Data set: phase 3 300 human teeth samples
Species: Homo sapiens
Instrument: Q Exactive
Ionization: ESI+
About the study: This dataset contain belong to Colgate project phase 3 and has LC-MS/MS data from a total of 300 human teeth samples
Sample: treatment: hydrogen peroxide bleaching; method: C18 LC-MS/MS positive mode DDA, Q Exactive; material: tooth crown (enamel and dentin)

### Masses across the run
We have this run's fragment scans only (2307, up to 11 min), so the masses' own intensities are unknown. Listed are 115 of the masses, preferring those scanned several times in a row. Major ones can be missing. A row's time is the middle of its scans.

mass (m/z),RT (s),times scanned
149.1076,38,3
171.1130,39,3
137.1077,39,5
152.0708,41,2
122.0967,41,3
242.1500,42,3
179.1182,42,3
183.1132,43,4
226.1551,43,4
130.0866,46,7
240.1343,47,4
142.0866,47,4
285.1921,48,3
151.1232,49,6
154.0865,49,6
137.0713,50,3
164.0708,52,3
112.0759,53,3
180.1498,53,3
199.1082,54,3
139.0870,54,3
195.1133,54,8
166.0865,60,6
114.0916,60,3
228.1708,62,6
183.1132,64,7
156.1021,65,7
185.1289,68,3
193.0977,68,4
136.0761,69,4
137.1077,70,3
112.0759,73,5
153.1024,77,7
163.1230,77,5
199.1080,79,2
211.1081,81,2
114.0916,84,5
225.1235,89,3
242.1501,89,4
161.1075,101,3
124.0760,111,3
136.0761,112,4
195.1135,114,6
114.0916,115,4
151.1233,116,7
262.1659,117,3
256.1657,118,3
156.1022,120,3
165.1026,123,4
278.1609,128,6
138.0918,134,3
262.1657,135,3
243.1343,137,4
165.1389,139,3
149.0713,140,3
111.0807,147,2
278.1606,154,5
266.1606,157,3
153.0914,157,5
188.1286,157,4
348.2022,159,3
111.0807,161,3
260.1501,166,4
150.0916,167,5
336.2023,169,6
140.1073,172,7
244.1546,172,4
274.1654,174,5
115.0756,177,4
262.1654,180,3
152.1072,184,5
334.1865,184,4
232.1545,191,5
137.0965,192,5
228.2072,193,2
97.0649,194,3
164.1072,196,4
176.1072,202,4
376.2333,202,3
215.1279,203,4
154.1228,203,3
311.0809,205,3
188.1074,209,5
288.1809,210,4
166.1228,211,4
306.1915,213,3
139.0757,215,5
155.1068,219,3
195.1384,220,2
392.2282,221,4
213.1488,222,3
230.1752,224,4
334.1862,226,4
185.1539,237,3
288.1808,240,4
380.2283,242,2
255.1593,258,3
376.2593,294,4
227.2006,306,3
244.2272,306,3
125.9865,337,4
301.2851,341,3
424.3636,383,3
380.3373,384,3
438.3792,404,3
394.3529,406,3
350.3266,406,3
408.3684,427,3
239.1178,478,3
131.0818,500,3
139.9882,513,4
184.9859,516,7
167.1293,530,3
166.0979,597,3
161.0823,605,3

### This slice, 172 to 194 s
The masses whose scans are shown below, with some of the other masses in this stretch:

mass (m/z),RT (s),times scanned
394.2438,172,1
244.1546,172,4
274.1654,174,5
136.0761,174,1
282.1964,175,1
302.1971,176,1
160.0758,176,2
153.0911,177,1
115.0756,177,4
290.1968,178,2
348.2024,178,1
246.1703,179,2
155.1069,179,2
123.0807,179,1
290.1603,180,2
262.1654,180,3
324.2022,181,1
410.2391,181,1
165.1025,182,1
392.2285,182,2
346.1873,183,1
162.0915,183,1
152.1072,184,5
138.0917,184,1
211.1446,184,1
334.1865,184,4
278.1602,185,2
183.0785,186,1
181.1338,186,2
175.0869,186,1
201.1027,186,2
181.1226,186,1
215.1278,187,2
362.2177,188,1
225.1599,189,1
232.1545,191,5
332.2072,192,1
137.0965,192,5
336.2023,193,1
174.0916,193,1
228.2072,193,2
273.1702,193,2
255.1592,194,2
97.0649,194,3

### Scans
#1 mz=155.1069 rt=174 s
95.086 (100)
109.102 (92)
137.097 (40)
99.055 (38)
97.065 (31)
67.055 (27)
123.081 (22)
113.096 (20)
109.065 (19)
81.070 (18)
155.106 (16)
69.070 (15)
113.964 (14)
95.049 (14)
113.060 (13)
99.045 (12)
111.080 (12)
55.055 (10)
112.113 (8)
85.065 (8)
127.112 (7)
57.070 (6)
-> Fragments: 109.102 C8H13+, 95.086 C7H11+. Composition C9H15O2+; not identified further. Confidence 1.00.

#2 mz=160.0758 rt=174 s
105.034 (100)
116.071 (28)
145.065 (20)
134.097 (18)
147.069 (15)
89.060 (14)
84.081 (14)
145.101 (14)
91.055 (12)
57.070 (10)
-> Likely formula C10H9NO ([M+H]+, ion C10H10NO+). Confidence 0.73.
Structure candidates for C10H9NO [M+H]+, most likely first: 1-azabicyclo[1.1.0]butan-3-yl(phenyl)methanone, O=C(c1ccccc1)C12CN1C2 16%; 3-imino-2-methyl-1-phenylprop-2-en-1-one, CC(=C=N)C(=O)c1ccccc1 7%; 3-methyl-5-phenyl-1,2-oxazole, Cc1cc(-c2ccccc2)on1 6%; none of these 71%

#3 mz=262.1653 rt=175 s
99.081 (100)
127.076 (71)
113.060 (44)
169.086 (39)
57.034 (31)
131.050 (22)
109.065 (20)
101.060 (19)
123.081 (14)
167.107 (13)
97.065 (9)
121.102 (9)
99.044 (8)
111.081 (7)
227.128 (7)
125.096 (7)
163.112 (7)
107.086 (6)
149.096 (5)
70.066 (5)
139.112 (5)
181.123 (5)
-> Assigned product ions: 169.086 C9H13O3+, 127.076 C7H11O2+, 113.060 C6H9O2+, 99.081 C6H11O+. Likely formula C12H20O5 ([M+NH4]+, ion C12H24NO5+). Confidence 0.97.

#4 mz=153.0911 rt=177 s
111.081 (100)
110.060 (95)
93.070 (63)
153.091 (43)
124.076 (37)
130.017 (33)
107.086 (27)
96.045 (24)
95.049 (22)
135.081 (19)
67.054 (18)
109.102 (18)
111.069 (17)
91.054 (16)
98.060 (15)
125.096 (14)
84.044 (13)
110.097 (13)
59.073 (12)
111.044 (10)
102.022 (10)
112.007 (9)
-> Assigned product ions: 111.081 C7H11O+, 93.070 C7H9+. Composition C9H13O2+; not identified further. Confidence 0.99.

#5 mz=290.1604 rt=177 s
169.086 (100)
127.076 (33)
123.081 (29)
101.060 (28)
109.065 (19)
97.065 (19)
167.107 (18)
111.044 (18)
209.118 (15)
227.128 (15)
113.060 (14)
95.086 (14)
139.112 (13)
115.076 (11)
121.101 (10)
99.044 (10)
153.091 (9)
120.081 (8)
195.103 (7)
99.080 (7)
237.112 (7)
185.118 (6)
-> Fragments: 169.086 C9H13O3+, 127.076 C7H11O2+, 123.081 C8H11O+. Likely formula C13H20O6 ([M+NH4]+, ion C13H24NO6+). Confidence 0.91.

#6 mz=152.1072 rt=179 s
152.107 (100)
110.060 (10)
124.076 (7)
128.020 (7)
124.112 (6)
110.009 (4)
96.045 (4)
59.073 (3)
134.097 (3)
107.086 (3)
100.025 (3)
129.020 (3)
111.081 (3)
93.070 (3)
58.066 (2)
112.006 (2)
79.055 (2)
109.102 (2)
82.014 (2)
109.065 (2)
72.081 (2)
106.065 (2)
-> Fragments: 124.112 C8H14N+, 124.076 C7H10NO+, 110.060 C6H8NO+, 96.045 C5H6NO+. Composition C9H14NO+; not identified further. Confidence 0.99.

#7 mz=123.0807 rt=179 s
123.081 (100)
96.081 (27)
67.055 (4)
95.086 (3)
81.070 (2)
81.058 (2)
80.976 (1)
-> Fragment formulas: 95.086 C7H11+, 81.070 C6H9+, 67.055 C5H7+. Likely formula C8H10O ([M+H]+, ion C8H11O+).

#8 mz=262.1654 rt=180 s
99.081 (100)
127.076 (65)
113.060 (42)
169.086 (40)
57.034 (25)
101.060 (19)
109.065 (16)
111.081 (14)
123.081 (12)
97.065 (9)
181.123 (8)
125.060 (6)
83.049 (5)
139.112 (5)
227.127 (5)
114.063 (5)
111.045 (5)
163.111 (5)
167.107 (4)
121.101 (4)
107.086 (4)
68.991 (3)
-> Fragment formulas: 127.076 C7H11O2+, 113.060 C6H9O2+, 99.081 C6H11O+. Likely formula C12H20O5 ([M+NH4]+, ion C12H24NO5+). Confidence 0.98.

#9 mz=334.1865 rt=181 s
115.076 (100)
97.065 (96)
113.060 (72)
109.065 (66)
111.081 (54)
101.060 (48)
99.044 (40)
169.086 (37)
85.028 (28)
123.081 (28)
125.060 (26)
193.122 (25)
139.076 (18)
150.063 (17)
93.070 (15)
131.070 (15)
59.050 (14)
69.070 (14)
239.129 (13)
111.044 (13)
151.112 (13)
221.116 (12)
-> Assigned ions: 115.076 C6H11O2+, 97.065 C6H9O+. Likely formula C15H24O7 ([M+NH4]+, ion C15H28NO7+). Confidence 0.95.

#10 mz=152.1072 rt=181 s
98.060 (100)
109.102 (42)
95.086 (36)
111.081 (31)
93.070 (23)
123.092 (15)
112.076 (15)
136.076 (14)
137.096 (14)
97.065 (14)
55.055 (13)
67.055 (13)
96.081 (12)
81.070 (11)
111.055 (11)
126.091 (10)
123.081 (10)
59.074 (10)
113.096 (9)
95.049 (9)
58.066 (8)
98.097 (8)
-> Peaks explained: 111.081 C7H11O+, 109.102 C8H13+, 98.060 C5H8NO+, 95.086 C7H11+. Composition C9H14NO+; not identified further. Confidence 0.97.

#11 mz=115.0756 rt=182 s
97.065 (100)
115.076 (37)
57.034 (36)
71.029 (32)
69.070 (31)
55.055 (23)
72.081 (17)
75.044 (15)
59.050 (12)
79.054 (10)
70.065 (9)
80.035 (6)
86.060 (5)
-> Likely formula C6H10O2 ([M+H]+, ion C6H11O2+). Confidence 0.96.
Structure candidates for C6H10O2 [M+H]+, most likely first: Hexane-2,5-dione, CC(=O)CCC(C)=O 9%; 4-hydroxyhex-4-en-2-one, CC=C(O)CC(C)=O 8%; 1-prop-1-en-2-yloxypropan-2-one, C=C(C)OCC(C)=O 4%; none of these 79%

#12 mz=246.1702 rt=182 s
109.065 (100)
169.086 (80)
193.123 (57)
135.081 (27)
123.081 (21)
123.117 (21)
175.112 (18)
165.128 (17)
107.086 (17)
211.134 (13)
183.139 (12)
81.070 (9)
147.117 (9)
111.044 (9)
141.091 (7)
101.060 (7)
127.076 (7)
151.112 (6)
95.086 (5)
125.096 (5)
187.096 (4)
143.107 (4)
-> Assigned ions: 193.123 C12H17O2+, 169.086 C9H13O3+, 135.081 C9H11O+, 109.065 C7H9O+. Composition C12H24NO4+; not identified further. Confidence 1.00.

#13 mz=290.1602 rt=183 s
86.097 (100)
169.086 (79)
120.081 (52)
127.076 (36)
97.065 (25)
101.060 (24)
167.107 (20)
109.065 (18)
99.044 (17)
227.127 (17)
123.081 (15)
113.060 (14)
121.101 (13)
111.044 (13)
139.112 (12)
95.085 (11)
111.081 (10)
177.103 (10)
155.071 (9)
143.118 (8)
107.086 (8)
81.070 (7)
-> Fragment formulas: 169.086 C9H13O3+, 127.076 C7H11O2+. Composition C13H24NO6+; not identified further. Confidence 0.98.

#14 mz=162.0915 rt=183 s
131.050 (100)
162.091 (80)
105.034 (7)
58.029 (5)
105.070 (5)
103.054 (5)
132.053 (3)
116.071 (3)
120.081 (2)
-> Assigned product ions: 131.050 C9H7O+, 105.034 C7H5O+, 58.029 C2H4NO+. Composition C10H12NO+; not identified further. Confidence 1.00.

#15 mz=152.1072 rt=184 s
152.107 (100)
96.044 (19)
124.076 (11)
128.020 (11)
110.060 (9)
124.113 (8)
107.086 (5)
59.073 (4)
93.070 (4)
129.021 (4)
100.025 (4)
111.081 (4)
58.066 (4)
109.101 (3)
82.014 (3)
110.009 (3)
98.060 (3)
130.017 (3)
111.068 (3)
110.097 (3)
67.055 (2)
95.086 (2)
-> Assigned product ions: 124.076 C7H10NO+, 96.044 C5H6NO+. Composition C9H14NO+; not identified further. Confidence 0.99.

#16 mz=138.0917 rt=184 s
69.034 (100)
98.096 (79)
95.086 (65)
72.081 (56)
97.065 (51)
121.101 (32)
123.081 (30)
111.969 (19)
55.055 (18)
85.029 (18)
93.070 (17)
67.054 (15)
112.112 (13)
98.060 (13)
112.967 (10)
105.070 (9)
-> Fragment formulas: 97.065 C6H9O+, 95.086 C7H11+, 72.081 C4H10N+, 69.034 C4H5O+. Composition C8H12NO+; not identified further. Confidence 0.96.

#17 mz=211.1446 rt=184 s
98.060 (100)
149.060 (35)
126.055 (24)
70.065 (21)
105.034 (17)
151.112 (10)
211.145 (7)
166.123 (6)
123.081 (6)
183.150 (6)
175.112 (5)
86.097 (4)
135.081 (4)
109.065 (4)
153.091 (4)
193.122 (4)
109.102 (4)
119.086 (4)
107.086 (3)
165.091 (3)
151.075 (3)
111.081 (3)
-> Fragment formulas: 126.055 C6H8NO2+, 98.060 C5H8NO+, 70.065 C4H8N+. Likely formula C11H18N2O2 ([M+H]+, ion C11H19N2O2+). Confidence 0.86.

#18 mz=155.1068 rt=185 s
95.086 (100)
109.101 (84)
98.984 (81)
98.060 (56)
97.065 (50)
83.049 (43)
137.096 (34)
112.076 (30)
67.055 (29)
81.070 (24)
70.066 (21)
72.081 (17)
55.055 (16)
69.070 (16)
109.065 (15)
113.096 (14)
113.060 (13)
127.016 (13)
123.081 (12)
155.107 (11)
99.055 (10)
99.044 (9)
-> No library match. No confident formula. Neutral losses: H2O to 137.096, CH2O2 to 109.101, C2H6O to 109.065, C2H4O2 to 95.086. By mass alone: 137.096 C9H13O+, 109.101 C8H13+, 97.065 C6H9O+, 95.086 C7H11+, 83.049 C5H7O+.

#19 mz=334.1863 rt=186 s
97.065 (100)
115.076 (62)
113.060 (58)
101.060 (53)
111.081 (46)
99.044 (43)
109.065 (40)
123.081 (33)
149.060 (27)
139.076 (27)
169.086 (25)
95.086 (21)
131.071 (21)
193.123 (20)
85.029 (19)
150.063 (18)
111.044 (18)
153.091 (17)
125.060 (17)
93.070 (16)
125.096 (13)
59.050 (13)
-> Peaks explained: 115.076 C6H11O2+, 113.060 C6H9O2+, 111.081 C7H11O+, 101.060 C5H9O2+, 99.044 C5H7O2+, 97.065 C6H9O+. Likely formula C15H24O7 ([M+NH4]+, ion C15H28NO7+). Confidence 0.90.

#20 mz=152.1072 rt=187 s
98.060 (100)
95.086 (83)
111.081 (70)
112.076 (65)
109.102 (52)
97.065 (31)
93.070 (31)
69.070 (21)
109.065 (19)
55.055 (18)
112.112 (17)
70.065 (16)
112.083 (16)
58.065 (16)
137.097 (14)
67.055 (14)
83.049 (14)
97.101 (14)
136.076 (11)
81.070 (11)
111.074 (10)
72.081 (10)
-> Fragment formulas: 111.081 C7H11O+, 98.060 C5H8NO+, 95.086 C7H11+. Composition C9H14NO+; not identified further. Confidence 0.97.

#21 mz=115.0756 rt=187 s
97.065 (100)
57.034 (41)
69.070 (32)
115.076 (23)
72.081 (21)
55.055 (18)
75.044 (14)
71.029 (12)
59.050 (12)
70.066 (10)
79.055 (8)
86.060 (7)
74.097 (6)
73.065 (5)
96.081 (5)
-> Assigned ions: 97.065 C6H9O+, 75.044 C3H7O2+, 69.070 C5H9+, 59.050 C3H7O+, 57.034 C3H5O+, 55.055 C4H7+. Level 4: C6H11O2+.

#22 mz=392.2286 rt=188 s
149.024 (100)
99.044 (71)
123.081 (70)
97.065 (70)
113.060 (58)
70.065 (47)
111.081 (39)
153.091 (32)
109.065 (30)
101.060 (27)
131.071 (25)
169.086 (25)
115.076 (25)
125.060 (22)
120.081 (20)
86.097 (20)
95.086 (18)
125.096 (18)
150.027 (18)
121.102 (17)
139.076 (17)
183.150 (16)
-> Fragment formulas: 149.024 C8H5O3+, 123.081 C8H11O+, 99.044 C5H7O2+. Composition C18H34NO8+; not identified further. Confidence 0.99.

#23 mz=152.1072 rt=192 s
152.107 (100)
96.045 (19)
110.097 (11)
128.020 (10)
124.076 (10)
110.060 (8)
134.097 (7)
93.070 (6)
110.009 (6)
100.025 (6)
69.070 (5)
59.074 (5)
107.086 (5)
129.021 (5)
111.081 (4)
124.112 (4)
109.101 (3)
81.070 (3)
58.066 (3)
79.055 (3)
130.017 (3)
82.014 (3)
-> Assigned ions: 110.097 C7H12N+, 96.045 C5H6NO+. Composition C9H14NO+; not identified further. Confidence 0.99.

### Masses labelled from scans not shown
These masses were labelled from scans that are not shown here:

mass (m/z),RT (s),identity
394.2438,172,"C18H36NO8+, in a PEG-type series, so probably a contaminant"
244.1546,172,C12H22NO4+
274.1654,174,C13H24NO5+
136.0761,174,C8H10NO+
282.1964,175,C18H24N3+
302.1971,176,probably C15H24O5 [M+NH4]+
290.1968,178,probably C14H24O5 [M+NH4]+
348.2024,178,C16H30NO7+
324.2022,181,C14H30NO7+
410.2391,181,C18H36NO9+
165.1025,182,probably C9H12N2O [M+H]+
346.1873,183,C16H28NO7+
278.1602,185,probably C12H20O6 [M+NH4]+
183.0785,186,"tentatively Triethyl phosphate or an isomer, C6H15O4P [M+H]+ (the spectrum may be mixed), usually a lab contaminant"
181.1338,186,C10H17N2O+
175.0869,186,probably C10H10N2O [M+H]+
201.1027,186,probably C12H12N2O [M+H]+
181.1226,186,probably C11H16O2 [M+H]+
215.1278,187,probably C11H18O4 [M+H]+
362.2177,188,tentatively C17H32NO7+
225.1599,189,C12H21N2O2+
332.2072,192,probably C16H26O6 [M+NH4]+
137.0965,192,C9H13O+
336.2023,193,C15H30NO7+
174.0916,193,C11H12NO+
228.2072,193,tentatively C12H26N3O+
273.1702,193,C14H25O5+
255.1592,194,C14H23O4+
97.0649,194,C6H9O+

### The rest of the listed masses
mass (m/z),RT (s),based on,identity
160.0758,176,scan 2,probably C10H9NO [M+H]+
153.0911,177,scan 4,C9H13O2+
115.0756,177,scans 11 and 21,probably C6H10O2 [M+H]+
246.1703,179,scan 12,C12H24NO4+
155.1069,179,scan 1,C9H15O2+
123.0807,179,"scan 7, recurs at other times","probably C8H10O [M+H]+ (perhaps background, or a peak's tail)"
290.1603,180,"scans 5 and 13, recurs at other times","probably C13H20O6 [M+NH4]+ (perhaps background, or a peak's tail)"
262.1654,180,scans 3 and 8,"probably C12H20O5 [M+NH4]+, in a PEG-type series, so probably a contaminant"
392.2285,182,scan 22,C18H34NO8+
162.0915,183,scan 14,C10H12NO+
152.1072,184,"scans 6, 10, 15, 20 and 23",C9H14NO+
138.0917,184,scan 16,C8H12NO+
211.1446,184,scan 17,probably C11H18N2O2 [M+H]+
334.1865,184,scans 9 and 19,probably C15H24O7 [M+NH4]+
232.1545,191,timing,probably [M+NH4]+ of the molecule that gives 215.1278 (C11H18O4)

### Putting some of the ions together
- At 187 s, 2 masses probably come from one molecule, C11H18O4: 215.1278 [M+H]+ and 232.1545 [M+NH4]+.